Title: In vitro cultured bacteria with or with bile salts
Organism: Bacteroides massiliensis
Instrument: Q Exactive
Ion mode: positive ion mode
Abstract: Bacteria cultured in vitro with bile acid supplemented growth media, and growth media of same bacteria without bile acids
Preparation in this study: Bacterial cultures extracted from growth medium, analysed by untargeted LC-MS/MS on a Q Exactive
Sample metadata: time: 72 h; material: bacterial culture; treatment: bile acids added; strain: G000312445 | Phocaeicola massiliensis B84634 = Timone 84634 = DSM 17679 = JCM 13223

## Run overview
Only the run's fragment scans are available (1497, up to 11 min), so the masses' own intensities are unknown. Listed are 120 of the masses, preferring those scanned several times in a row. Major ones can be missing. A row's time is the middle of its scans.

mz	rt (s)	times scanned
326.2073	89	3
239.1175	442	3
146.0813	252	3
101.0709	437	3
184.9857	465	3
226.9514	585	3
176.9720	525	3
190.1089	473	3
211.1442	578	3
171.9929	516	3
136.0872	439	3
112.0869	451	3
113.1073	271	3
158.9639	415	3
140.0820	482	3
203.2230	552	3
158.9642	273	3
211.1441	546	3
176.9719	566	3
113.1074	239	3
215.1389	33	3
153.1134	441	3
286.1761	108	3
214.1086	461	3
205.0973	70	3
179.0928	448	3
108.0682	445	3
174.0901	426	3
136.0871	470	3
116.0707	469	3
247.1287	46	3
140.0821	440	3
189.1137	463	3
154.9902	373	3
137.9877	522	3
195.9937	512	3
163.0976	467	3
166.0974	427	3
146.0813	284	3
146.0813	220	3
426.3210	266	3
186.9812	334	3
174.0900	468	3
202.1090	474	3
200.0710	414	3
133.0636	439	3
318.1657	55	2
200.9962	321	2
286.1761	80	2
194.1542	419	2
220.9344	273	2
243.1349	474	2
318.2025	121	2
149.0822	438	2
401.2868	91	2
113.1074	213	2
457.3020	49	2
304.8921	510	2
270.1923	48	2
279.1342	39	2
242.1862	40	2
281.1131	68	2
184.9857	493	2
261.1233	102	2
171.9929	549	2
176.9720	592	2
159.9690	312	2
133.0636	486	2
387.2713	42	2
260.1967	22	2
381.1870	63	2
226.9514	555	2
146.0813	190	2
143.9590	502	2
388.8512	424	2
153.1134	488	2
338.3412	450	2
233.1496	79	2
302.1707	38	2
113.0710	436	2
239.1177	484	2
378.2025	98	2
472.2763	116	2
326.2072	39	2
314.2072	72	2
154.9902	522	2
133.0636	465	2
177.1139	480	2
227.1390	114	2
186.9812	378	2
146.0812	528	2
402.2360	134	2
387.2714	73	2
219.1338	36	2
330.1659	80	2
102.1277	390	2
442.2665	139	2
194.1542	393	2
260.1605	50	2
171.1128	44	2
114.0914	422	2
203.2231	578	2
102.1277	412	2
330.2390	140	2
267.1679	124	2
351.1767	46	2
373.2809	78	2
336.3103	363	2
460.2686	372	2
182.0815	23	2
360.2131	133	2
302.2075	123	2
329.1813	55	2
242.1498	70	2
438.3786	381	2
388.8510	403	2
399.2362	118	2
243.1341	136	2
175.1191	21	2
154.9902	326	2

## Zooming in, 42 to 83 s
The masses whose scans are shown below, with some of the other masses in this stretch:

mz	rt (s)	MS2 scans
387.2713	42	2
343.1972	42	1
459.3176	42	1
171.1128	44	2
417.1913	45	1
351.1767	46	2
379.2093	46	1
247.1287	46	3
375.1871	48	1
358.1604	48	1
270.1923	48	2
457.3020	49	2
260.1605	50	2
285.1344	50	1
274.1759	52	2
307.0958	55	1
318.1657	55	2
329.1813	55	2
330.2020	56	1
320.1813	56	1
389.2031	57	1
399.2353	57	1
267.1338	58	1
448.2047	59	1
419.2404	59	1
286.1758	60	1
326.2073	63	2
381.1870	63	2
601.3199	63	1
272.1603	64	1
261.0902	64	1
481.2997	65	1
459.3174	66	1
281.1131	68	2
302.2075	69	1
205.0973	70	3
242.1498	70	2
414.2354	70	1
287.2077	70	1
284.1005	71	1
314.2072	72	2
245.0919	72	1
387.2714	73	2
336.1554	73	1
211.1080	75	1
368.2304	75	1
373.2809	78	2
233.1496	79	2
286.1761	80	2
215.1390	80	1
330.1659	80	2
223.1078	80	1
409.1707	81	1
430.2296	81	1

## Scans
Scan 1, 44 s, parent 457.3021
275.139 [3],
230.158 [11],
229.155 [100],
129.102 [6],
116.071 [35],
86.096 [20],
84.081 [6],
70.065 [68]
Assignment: Ion formula C22H41N4O6+; adduct and structure open. Class: Carboxylic acids and derivatives.
Fragment ions: 229.155: C11H21N2O3+; 129.102: C6H13N2O+; 116.071: C5H10NO2+; 86.096: C5H12N+; 84.081: C5H10N+; 70.065: C4H8N+

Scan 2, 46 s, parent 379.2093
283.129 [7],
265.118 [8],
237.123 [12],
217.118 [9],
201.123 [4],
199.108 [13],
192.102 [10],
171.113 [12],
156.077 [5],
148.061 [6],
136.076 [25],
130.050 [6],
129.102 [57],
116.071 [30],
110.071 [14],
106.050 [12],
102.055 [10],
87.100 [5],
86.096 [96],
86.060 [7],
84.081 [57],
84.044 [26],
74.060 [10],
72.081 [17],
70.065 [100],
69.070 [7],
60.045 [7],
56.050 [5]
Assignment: Tentatively Arg-Gly-Phe, NC(N)=NCCCC(N)C(=O)NCC(=O)NC(Cc1ccccc1)C(=O)O or a related isomer (C17H26N6O4, [M+H]+). A better scan would help confirm this.
Fragment ions: 265.118: C13H17N2O4+; 237.123: C12H17N2O3+; 217.118: C9H17N2O4+; 201.123: C9H17N2O3+; 199.108: C9H15N2O3+; 192.102: C11H14NO2+; 171.113: C8H15N2O2+; 156.077: C6H10N3O2+; 148.061: C5H10NO4+; 136.076: C8H10NO+; 130.050: C5H8NO3+; 129.102: C6H13N2O+; 116.071: C5H10NO2+; 110.071: C5H8N3+; 106.050: C3H8NO3+; 102.055: C4H8NO2+; 86.096: C5H12N+; 86.060: C4H8NO+; 84.081: C5H10N+; 84.044: C4H6NO+; 74.060: C3H8NO+; 72.081: C4H10N+; 70.065: C4H8N+; 69.070: C5H9+; 60.045: C2H6NO+; 56.050: C3H6N+

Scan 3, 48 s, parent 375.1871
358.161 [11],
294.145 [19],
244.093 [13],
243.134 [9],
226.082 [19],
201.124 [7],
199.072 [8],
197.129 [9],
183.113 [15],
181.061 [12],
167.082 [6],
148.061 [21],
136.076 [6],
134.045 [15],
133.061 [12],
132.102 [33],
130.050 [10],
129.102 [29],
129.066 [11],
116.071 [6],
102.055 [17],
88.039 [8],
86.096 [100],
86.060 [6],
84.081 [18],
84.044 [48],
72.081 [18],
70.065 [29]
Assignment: Tentatively Glu-Asn-Ile, CCC(C)C(NC(=O)C(CC(N)=O)NC(=O)C(N)CCC(=O)O)C(=O)O or a related isomer (C15H26N4O7, [M+H]+).
Fragment ions: 358.161: C15H24N3O7+ loss of NH3; 294.145: C14H20N3O4+; 244.093: C9H14N3O5+; 243.134: C11H19N2O4+; 226.082: C9H12N3O4+; 201.124: C9H17N2O3+; 199.072: C8H11N2O4+; 197.129: C10H17N2O2+; 183.113: C9H15N2O2+; 181.061: C8H9N2O3+; 167.082: C8H11N2O2+; 148.061: C5H10NO4+; 136.076: C8H10NO+; 134.045: C4H8NO4+; 133.061: C4H9N2O3+; 132.102: C6H14NO2+; 130.050: C5H8NO3+; 129.102: C6H13N2O+; 129.066: C5H9N2O2+; 116.071: C5H10NO2+; 102.055: C4H8NO2+; 88.039: C3H6NO2+; 86.096: C5H12N+; 86.060: C4H8NO+; 84.081: C5H10N+; 84.044: C4H6NO+; 72.081: C4H10N+; 70.065: C4H8N+

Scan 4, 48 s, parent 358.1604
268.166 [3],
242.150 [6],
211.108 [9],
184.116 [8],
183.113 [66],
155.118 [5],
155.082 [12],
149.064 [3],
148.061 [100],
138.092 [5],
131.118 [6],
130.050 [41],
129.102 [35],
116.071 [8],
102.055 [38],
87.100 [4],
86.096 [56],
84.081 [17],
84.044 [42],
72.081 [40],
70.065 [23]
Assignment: Appears at about the same time as scan 3, and together they fit one molecule, C15H26N4O7, as [M+H]+ there and [M+H-NH3]+ here. The ion is then C15H24N3O7+.
Fragment ions: 242.150: C11H20N3O3+; 211.108: C10H15N2O3+; 183.113: C9H15N2O2+; 155.118: C8H15N2O+; 155.082: C7H11N2O2+; 148.061: C5H10NO4+; 138.092: C8H12NO+; 131.118: C6H15N2O+; 130.050: C5H8NO3+; 129.102: C6H13N2O+; 116.071: C5H10NO2+; 102.055: C4H8NO2+; 86.096: C5H12N+; 84.081: C5H10N+; 84.044: C4H6NO+; 72.081: C4H10N+; 70.065: C4H8N+

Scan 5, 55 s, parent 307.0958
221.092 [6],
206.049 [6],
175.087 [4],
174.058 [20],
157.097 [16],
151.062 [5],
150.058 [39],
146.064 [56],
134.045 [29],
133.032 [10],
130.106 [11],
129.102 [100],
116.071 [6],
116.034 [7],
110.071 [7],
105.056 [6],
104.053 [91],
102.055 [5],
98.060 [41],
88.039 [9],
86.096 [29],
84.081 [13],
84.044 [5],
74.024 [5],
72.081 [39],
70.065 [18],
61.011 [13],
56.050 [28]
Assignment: C11H19N2O6S+; most likely C11H18N2O6S as [M+H]+. No structure assigned.
Fragment ions: 221.092: C11H13N2O3+; 206.049: C7H12NO4S+; 175.087: C10H11N2O+; 174.058: C7H12NO2S+; 157.097: C7H13N2O2+; 150.058: C5H12NO2S+; 146.064: C6H12NOS+; 134.045: C4H8NO4+; 133.032: C5H9O2S+; 129.102: C6H13N2O+; 116.071: C5H10NO2+; 116.034: C4H6NO3+; 104.053: C4H10NS+; 102.055: C4H8NO2+; 98.060: C5H8NO+; 88.039: C3H6NO2+; 86.096: C5H12N+; 84.081: C5H10N+; 84.044: C4H6NO+; 74.024: C2H4NO2+; 72.081: C4H10N+; 70.065: C4H8N+; 61.011: C2H5S+; 56.050: C3H6N+
Structure candidates for C11H18N2O6S [M+H]+, most likely first: CSCCC(NC(C)=O)C(=O)NC(CC(=O)O)C(=O)O (in silico): 19%; other: 81%

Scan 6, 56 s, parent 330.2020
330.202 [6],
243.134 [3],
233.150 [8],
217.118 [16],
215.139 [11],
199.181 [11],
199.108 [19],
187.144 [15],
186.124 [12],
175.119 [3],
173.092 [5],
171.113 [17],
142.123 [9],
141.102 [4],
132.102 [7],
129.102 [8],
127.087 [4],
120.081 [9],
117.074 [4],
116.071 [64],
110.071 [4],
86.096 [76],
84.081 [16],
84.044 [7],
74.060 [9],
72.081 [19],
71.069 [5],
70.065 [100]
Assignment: C15H28N3O5+; most likely C15H27N3O5 as [M+H]+. No structure assigned. Class: Carboxylic acids and derivatives.
Fragment ions: 330.202: C15H28N3O5+ (precursor); 233.150: C10H21N2O4+ loss of C5H7NO; 217.118: C9H17N2O4+; 215.139: C10H19N2O3+; 199.181: C11H23N2O+; 199.108: C9H15N2O3+; 187.144: C9H19N2O2+; 186.124: C8H16N3O2+; 173.092: C7H13N2O3+; 171.113: C8H15N2O2+; 142.123: C8H16NO+; 132.102: C6H14NO2+; 129.102: C6H13N2O+; 120.081: C8H10N+; 116.071: C5H10NO2+; 110.071: C5H8N3+; 86.096: C5H12N+; 84.081: C5H10N+; 84.044: C4H6NO+; 74.060: C3H8NO+; 72.081: C4H10N+; 70.065: C4H8N+

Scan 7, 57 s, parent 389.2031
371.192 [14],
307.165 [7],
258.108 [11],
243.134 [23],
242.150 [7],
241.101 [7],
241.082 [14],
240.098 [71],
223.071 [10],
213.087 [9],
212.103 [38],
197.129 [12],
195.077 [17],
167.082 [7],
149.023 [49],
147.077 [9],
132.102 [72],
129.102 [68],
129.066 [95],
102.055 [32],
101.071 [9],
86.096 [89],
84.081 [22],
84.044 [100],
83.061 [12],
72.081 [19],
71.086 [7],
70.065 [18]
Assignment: C16H29N4O7+; most likely C16H28N4O7 as [M+H]+. No structure assigned.
Fragment ions: 371.192: C16H27N4O6+ loss of H2O; 258.108: C10H16N3O5+; 243.134: C11H19N2O4+; 242.150: C11H20N3O3+; 241.082: C10H13N2O5+; 240.098: C10H14N3O4+; 213.087: C9H13N2O4+; 212.103: C9H14N3O3+; 197.129: C10H17N2O2+; 195.077: C9H11N2O3+; 167.082: C8H11N2O2+; 149.023: C8H5O3+; 147.077: C5H11N2O3+; 132.102: C6H14NO2+; 129.102: C6H13N2O+; 129.066: C5H9N2O2+; 102.055: C4H8NO2+; 101.071: C4H9N2O+; 86.096: C5H12N+; 84.081: C5H10N+; 84.044: C4H6NO+; 83.061: C4H7N2+; 72.081: C4H10N+; 71.086: C5H11+; 70.065: C4H8N+
Structure candidates for C16H28N4O7 [M+H]+, most likely first: Gln-Glu-Ile, CCC(C)C(NC(=O)C(CCC(=O)O)NC(=O)C(N)CCC(N)=O)C(=O)O: 6%; Glu-Gln-Ile, CCC(C)C(NC(=O)C(CCC(N)=O)NC(=O)C(N)CCC(=O)O)C(=O)O: 4%; other: 90%

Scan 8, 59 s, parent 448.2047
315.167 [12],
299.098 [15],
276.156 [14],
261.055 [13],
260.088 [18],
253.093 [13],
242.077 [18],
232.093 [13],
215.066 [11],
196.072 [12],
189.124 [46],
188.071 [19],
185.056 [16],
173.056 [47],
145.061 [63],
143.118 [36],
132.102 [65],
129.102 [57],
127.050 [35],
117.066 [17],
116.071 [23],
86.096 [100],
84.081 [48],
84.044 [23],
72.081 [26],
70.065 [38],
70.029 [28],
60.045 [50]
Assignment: C17H30N5O9+; most likely C17H29N5O9 as [M+H]+. No structure assigned. Class: Polypeptides.
Fragment ions: 315.167: C13H23N4O5+; 299.098: C11H15N4O6+; 276.156: C11H22N3O5+; 260.088: C9H14N3O6+; 242.077: C9H12N3O5+; 232.093: C8H14N3O5+; 215.066: C8H11N2O5+; 196.072: C8H10N3O3+; 189.124: C8H17N2O3+; 188.071: C11H10NO2+; 185.056: C7H9N2O4+; 173.056: C6H9N2O4+; 145.061: C5H9N2O3+; 143.118: C7H15N2O+; 132.102: C6H14NO2+; 129.102: C6H13N2O+; 127.050: C5H7N2O2+; 117.066: C4H9N2O2+; 116.071: C5H10NO2+; 86.096: C5H12N+; 84.081: C5H10N+; 84.044: C4H6NO+; 72.081: C4H10N+; 70.065: C4H8N+; 70.029: C3H4NO+; 60.045: C2H6NO+

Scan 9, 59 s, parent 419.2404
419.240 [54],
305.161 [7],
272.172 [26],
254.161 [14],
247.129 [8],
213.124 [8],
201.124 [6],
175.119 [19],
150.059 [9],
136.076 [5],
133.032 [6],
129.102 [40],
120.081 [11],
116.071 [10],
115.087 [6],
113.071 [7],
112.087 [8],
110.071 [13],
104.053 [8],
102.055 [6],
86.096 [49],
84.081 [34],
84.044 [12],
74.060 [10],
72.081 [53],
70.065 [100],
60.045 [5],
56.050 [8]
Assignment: C20H31N6O4+; most likely C20H30N6O4 as [M+H]+. No structure assigned.
Fragment ions: 419.240: C20H31N6O4+ (precursor); 305.161: C15H21N4O3+; 272.172: C11H22N5O3+; 254.161: C11H20N5O2+; 213.124: C10H17N2O3+; 201.124: C9H17N2O3+; 175.119: C6H15N4O2+; 136.076: C8H10NO+; 129.102: C6H13N2O+; 120.081: C8H10N+; 116.071: C5H10NO2+; 115.087: C5H11N2O+; 113.071: C5H9N2O+; 112.087: C5H10N3+; 110.071: C5H8N3+; 102.055: C4H8NO2+; 86.096: C5H12N+; 84.081: C5H10N+; 84.044: C4H6NO+; 74.060: C3H8NO+; 72.081: C4H10N+; 70.065: C4H8N+; 60.045: C2H6NO+; 56.050: C3H6N+
Structure candidates for C20H30N6O4 [M+H]+, most likely first: Pro-Arg-Phe, NC(N)=NCCCC(NC(=O)C1CCCN1)C(=O)NC(Cc1ccccc1)C(=O)O: 19%; other: 81%

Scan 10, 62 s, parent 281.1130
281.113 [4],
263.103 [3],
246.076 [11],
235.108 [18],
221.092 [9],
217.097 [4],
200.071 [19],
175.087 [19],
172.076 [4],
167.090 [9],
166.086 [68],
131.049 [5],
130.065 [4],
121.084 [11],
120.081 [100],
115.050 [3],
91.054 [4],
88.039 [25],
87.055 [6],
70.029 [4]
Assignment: Neutral formula C13H16N2O5 ([M+H]+); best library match Asp-Phe, SMILES NC(CC(=O)O)C(=O)NC(Cc1ccccc1)C(=O)O.
Fragment ions: 281.113: C13H17N2O5+ (precursor); 263.103: C13H15N2O4+ loss of H2O; 246.076: C13H12NO4+ loss of H2O + NH3; 235.108: C12H15N2O3+ loss of CH2O2; 221.092: C11H13N2O3+ (*C(N)C(=O)NC(Cc1ccccc1)C(=O)O); 217.097: C12H13N2O2+ loss of CH2O2 + H2O; 200.071: C12H10NO2+; 175.087: C10H11N2O+; 172.076: C11H10NO+; 166.086: C9H12NO2+ (*NC(Cc1ccccc1)C(=O)O); 131.049: C9H7O+; 130.065: C9H8N+; 120.081: C8H10N+ phenylalanine immonium; 91.054: C7H7+ benzyl/tropylium; 88.039: C3H6NO2+; 70.029: C3H4NO+

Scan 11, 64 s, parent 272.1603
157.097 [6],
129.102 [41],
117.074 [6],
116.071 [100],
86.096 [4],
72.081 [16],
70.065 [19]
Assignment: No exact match. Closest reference: Valylproline, CC(C)C(N)C(=O)N1CCCC1C(=O)O ([M+H]+ 215.1390), shifted by +57.0215 (+C2H3NO). Likely C12H21N3O4, observed as [M+H]+.
Fragment ions: 129.102: C6H13N2O+; 116.071: C5H10NO2+; 86.096: C5H12N+; 72.081: C4H10N+; 70.065: C4H8N+

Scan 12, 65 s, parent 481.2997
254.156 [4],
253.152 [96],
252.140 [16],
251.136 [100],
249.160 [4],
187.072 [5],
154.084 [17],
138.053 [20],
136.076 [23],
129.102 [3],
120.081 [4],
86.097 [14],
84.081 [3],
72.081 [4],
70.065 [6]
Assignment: Fragments with one fitting formula: 136.076 C8H10NO+, 86.097 C5H12N+, 70.065 C4H8N+. Possible markers: 136.076 (tyrosine immonium). Formula: undetermined. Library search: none.

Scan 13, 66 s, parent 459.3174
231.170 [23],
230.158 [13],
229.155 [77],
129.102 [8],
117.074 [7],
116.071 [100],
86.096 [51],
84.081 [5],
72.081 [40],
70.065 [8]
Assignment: Best ion formula, uncertain: C22H43N4O6+. This spectrum alone may not be enough to confirm it.
Fragment ions: 231.170: C11H23N2O3+; 229.155: C11H21N2O3+; 129.102: C6H13N2O+; 116.071: C5H10NO2+; 86.096: C5H12N+; 84.081: C5H10N+; 72.081: C4H10N+; 70.065: C4H8N+

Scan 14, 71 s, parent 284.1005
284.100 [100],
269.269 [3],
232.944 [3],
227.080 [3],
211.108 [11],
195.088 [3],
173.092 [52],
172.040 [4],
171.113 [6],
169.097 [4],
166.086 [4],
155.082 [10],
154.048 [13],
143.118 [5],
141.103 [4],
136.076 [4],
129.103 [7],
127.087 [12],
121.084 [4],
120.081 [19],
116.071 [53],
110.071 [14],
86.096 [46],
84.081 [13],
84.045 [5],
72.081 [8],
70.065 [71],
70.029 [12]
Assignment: Ion formula C13H15N3NaO3+; adduct and structure open. Another ion of the same compound would help confirm this.
Fragment ions: 284.100: C13H15N3NaO3+ (precursor); 227.080: C11H12N2NaO2+ loss of C2H3NO; 173.092: C7H13N2O3+; 172.040: C10H6NO2+; 169.097: C8H13N2O2+; 166.086: C9H12NO2+; 155.082: C7H11N2O2+; 154.048: C5H9NNaO3+; 141.103: C7H13N2O+; 136.076: C8H10NO+; 127.087: C6H11N2O+; 120.081: C8H10N+; 116.071: C5H10NO2+; 110.071: C5H8N3+; 86.096: C5H12N+; 84.081: C5H10N+; 84.045: C4H6NO+; 72.081: C4H10N+; 70.065: C4H8N+; 70.029: C3H4NO+

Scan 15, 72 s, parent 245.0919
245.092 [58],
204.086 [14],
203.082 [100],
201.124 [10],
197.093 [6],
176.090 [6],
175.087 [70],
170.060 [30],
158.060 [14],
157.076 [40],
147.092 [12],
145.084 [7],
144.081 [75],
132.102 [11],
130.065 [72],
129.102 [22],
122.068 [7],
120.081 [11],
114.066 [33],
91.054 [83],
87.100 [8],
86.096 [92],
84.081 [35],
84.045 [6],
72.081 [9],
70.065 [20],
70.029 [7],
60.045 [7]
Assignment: Elutes with scan 10, and the two masses fit one molecule, C13H16N2O5, as [M+H]+ there and [M+H-2H2O]+ here. The ion is then C13H13N2O3+.
Fragment ions: 245.092: C13H13N2O3+ (precursor); 203.082: C11H11N2O2+ loss of C2H2O; 175.087: C10H11N2O+ loss of C3H2O2; 170.060: C11H8NO+ loss of C2H5NO2; 158.060: C10H8NO+ loss of C3H5NO2; 157.076: C10H9N2+ loss of C3H4O3; 147.092: C9H11N2+ loss of C4H2O3; 144.081: C10H10N+; 130.065: C9H8N+; 120.081: C8H10N+; 91.054: C7H7+; 84.045: C4H6NO+; 70.065: C4H8N+; 70.029: C3H4NO+; 60.045: C2H6NO+

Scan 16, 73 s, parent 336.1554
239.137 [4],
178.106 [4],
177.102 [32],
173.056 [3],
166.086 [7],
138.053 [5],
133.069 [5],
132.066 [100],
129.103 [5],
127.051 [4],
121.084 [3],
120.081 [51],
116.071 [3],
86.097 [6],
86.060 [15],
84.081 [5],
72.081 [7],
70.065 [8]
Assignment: C16H22N3O5+; most likely C16H21N3O5 as [M+H]+. No structure assigned. Class: Carboxylic acids and derivatives.
Fragment ions: 177.102: C10H13N2O+; 166.086: C9H12NO2+; 132.066: C5H10NO3+; 129.103: C6H13N2O+; 120.081: C8H10N+; 86.097: C5H12N+; 86.060: C4H8NO+; 84.081: C5H10N+; 72.081: C4H10N+; 70.065: C4H8N+
Structure candidates for C16H21N3O5 [M+H]+, most likely first: NCC(=O)NC(Cc1ccccc1)C(=O)N1CC(O)CC1C(=O)O (in silico): 13%; NC(Cc1ccccc1)C(=O)NCC(=O)N1CC(O)CC1C(=O)O (in silico): 8%; other: 79%

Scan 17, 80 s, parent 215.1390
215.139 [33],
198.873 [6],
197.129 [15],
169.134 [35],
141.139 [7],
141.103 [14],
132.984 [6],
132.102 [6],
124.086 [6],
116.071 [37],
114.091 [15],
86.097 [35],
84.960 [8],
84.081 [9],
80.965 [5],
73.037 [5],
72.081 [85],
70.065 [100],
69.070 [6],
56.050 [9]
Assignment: C10H19N2O3+; most likely C10H18N2O3 as [M+H]+. No structure assigned. Class: Carboxylic acids and derivatives.
Fragment ions: 215.139: C10H19N2O3+ (precursor); 197.129: C10H17N2O2+ loss of H2O; 169.134: C9H17N2O+ loss of CH2O2; 141.139: C8H17N2+ loss of C2H2O3; 141.103: C7H13N2O+ loss of C3H6O2; 132.102: C6H14NO2+ loss of C4H5NO; 116.071: C5H10NO2+ loss of C5H9NO; 114.091: C6H12NO+; 86.097: C5H12N+; 84.081: C5H10N+; 72.081: C4H10N+; 70.065: C4H8N+; 69.070: C5H9+; 56.050: C3H6N+

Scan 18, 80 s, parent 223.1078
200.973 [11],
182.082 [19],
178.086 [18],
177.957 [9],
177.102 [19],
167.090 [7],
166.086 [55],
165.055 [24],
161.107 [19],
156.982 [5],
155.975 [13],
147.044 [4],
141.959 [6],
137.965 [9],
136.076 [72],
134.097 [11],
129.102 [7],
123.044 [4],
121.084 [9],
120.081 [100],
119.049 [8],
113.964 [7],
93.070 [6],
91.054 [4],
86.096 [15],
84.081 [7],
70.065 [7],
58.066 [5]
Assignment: Tentatively Glycyl-phenylalanine, NCC(=O)NC(Cc1ccccc1)C(=O)O or a related isomer (C11H14N2O3, [M+H]+). Class: Carboxylic acids and derivatives.
Fragment ions: 182.082: C9H12NO3+ loss of C2H3N; 178.086: C10H12NO2+ loss of CH3NO; 177.102: C10H13N2O+ loss of CH2O2; 166.086: C9H12NO2+ loss of C2H3NO; 165.055: C9H9O3+ loss of C2H6N2; 161.107: C10H13N2+ loss of CH2O3; 147.044: C9H7O2+ loss of C2H8N2O; 136.076: C8H10NO+ loss of C3H5NO2; 134.097: C9H12N+ loss of C2H3NO3; 120.081: C8H10N+; 119.049: C8H7O+; 93.070: C7H9+; 86.096: C5H12N+; 84.081: C5H10N+; 70.065: C4H8N+; 58.066: C3H8N+
Structure candidates for C11H14N2O3 [M+H]+, most likely first: Glycyl-phenylalanine, NCC(=O)NC(Cc1ccccc1)C(=O)O: 35%; other: 65%

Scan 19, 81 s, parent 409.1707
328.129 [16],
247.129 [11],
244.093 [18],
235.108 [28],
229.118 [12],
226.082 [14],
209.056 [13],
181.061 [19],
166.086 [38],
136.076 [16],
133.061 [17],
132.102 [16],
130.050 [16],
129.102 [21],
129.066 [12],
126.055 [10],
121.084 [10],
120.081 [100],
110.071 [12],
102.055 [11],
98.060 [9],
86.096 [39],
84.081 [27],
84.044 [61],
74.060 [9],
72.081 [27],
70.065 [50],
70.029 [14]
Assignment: Tentatively Gln-Asp-Phe, NC(=O)CCC(N)C(=O)NC(CC(=O)O)C(=O)NC(Cc1ccccc1)C(=O)O or a related isomer (C18H24N4O7, [M+H]+). Class: Polypeptides.
Fragment ions: 328.129: C17H18N3O4+; 247.129: C10H19N2O5+; 244.093: C9H14N3O5+; 235.108: C12H15N2O3+; 229.118: C10H17N2O4+; 226.082: C9H12N3O4+; 209.056: C9H9N2O4+; 181.061: C8H9N2O3+; 166.086: C9H12NO2+; 136.076: C8H10NO+; 133.061: C4H9N2O3+; 132.102: C6H14NO2+; 130.050: C5H8NO3+; 129.102: C6H13N2O+; 129.066: C5H9N2O2+; 126.055: C6H8NO2+; 120.081: C8H10N+; 110.071: C5H8N3+; 102.055: C4H8NO2+; 98.060: C5H8NO+; 86.096: C5H12N+; 84.081: C5H10N+; 84.044: C4H6NO+; 74.060: C3H8NO+; 72.081: C4H10N+; 70.065: C4H8N+; 70.029: C3H4NO+

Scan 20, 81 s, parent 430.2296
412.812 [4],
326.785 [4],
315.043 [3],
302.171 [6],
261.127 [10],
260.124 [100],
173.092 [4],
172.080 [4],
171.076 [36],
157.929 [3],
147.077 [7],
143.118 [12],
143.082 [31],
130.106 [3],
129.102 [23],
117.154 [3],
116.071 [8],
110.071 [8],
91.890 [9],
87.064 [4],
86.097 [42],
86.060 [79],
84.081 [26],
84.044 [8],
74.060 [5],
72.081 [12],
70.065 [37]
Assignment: C18H32N5O7+; most likely C18H31N5O7 as [M+H]+. No structure assigned. Class: Carboxylic acids and derivatives.
Fragment ions: 302.171: C13H24N3O5+; 260.124: C10H18N3O5+; 171.076: C7H11N2O3+; 147.077: C5H11N2O3+; 143.118: C7H15N2O+; 143.082: C6H11N2O2+; 129.102: C6H13N2O+; 116.071: C5H10NO2+; 110.071: C5H8N3+; 86.097: C5H12N+; 86.060: C4H8NO+; 84.081: C5H10N+; 84.044: C4H6NO+; 74.060: C3H8NO+; 72.081: C4H10N+; 70.065: C4H8N+
Structure candidates for C18H31N5O7 [M+H]+, most likely first: CC(C)CC(NC(=O)CN)C(=O)N1CC(O)CC1C(=O)NCC(=O)NC(C)C(=O)O (in silico): 8%; CCC(C)C(NC(=O)CN)C(=O)N1CC(O)CC1C(=O)NCC(=O)NC(C)C(=O)O (in silico): 3%; other: 89%

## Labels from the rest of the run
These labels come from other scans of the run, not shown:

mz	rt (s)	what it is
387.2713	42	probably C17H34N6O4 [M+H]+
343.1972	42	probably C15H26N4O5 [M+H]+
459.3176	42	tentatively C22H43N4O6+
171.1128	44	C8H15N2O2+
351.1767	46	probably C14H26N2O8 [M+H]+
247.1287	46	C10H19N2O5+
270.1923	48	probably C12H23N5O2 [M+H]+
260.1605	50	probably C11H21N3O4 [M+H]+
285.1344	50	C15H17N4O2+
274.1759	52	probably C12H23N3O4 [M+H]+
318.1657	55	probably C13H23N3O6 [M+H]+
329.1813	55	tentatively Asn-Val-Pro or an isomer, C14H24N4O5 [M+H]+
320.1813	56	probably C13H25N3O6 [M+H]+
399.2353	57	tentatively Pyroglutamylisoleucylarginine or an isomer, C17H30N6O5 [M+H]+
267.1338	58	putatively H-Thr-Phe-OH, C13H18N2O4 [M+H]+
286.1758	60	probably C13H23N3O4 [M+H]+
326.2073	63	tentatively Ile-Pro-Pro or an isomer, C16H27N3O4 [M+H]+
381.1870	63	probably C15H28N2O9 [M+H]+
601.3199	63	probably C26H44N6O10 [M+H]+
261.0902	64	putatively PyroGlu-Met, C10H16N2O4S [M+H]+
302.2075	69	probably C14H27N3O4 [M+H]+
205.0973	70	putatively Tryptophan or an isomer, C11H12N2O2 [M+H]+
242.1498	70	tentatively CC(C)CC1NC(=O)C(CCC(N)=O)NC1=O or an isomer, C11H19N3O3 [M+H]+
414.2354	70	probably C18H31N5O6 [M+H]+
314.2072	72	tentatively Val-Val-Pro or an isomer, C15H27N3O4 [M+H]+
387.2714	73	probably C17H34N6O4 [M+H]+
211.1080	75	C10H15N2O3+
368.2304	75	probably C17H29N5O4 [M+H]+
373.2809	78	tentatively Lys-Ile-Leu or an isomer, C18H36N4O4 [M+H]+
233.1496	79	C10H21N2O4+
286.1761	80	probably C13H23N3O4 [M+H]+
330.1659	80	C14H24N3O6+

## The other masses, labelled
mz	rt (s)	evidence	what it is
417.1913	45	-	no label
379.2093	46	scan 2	tentatively Arg-Gly-Phe or an isomer, C17H26N6O4 [M+H]+
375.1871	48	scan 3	tentatively Glu-Asn-Ile or an isomer, C15H26N4O7 [M+H]+
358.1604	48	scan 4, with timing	probably [M+H-NH3]+ of the molecule that gives 375.1871 (tentatively Glu-Asn-Ile or an isomer)
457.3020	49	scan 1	C22H41N4O6+
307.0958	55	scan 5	probably C11H18N2O6S [M+H]+
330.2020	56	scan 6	probably C15H27N3O5 [M+H]+
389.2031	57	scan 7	probably C16H28N4O7 [M+H]+
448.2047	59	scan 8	probably C17H29N5O9 [M+H]+
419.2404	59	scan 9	probably C20H30N6O4 [M+H]+
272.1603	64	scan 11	probably C12H21N3O4 [M+H]+
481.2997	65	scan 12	no label
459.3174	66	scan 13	tentatively C22H43N4O6+
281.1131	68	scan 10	putatively Asp-Phe, C13H16N2O5 [M+H]+
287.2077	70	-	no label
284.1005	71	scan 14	probably C13H15N3NaO3+
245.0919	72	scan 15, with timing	probably [M+H-2H2O]+ of the molecule that gives 281.1131 (putatively Asp-Phe)
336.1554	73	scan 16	probably C16H21N3O5 [M+H]+
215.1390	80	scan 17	probably C10H18N2O3 [M+H]+
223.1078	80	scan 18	tentatively Glycyl-phenylalanine or an isomer, C11H14N2O3 [M+H]+
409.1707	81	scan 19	tentatively Gln-Asp-Phe or an isomer, C18H24N4O7 [M+H]+
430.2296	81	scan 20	probably C18H31N5O7 [M+H]+

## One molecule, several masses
- At 48 s, 2 masses probably come from one molecule, tentatively Glu-Asn-Ile or an isomer (C15H26N4O7): 375.1871 [M+H]+ and 358.1604 [M+H-NH3]+.
- At 68 s, 2 masses probably come from one molecule, putatively Asp-Phe (C13H16N2O5): 281.1131 [M+H]+ and 245.0919 [M+H-2H2O]+.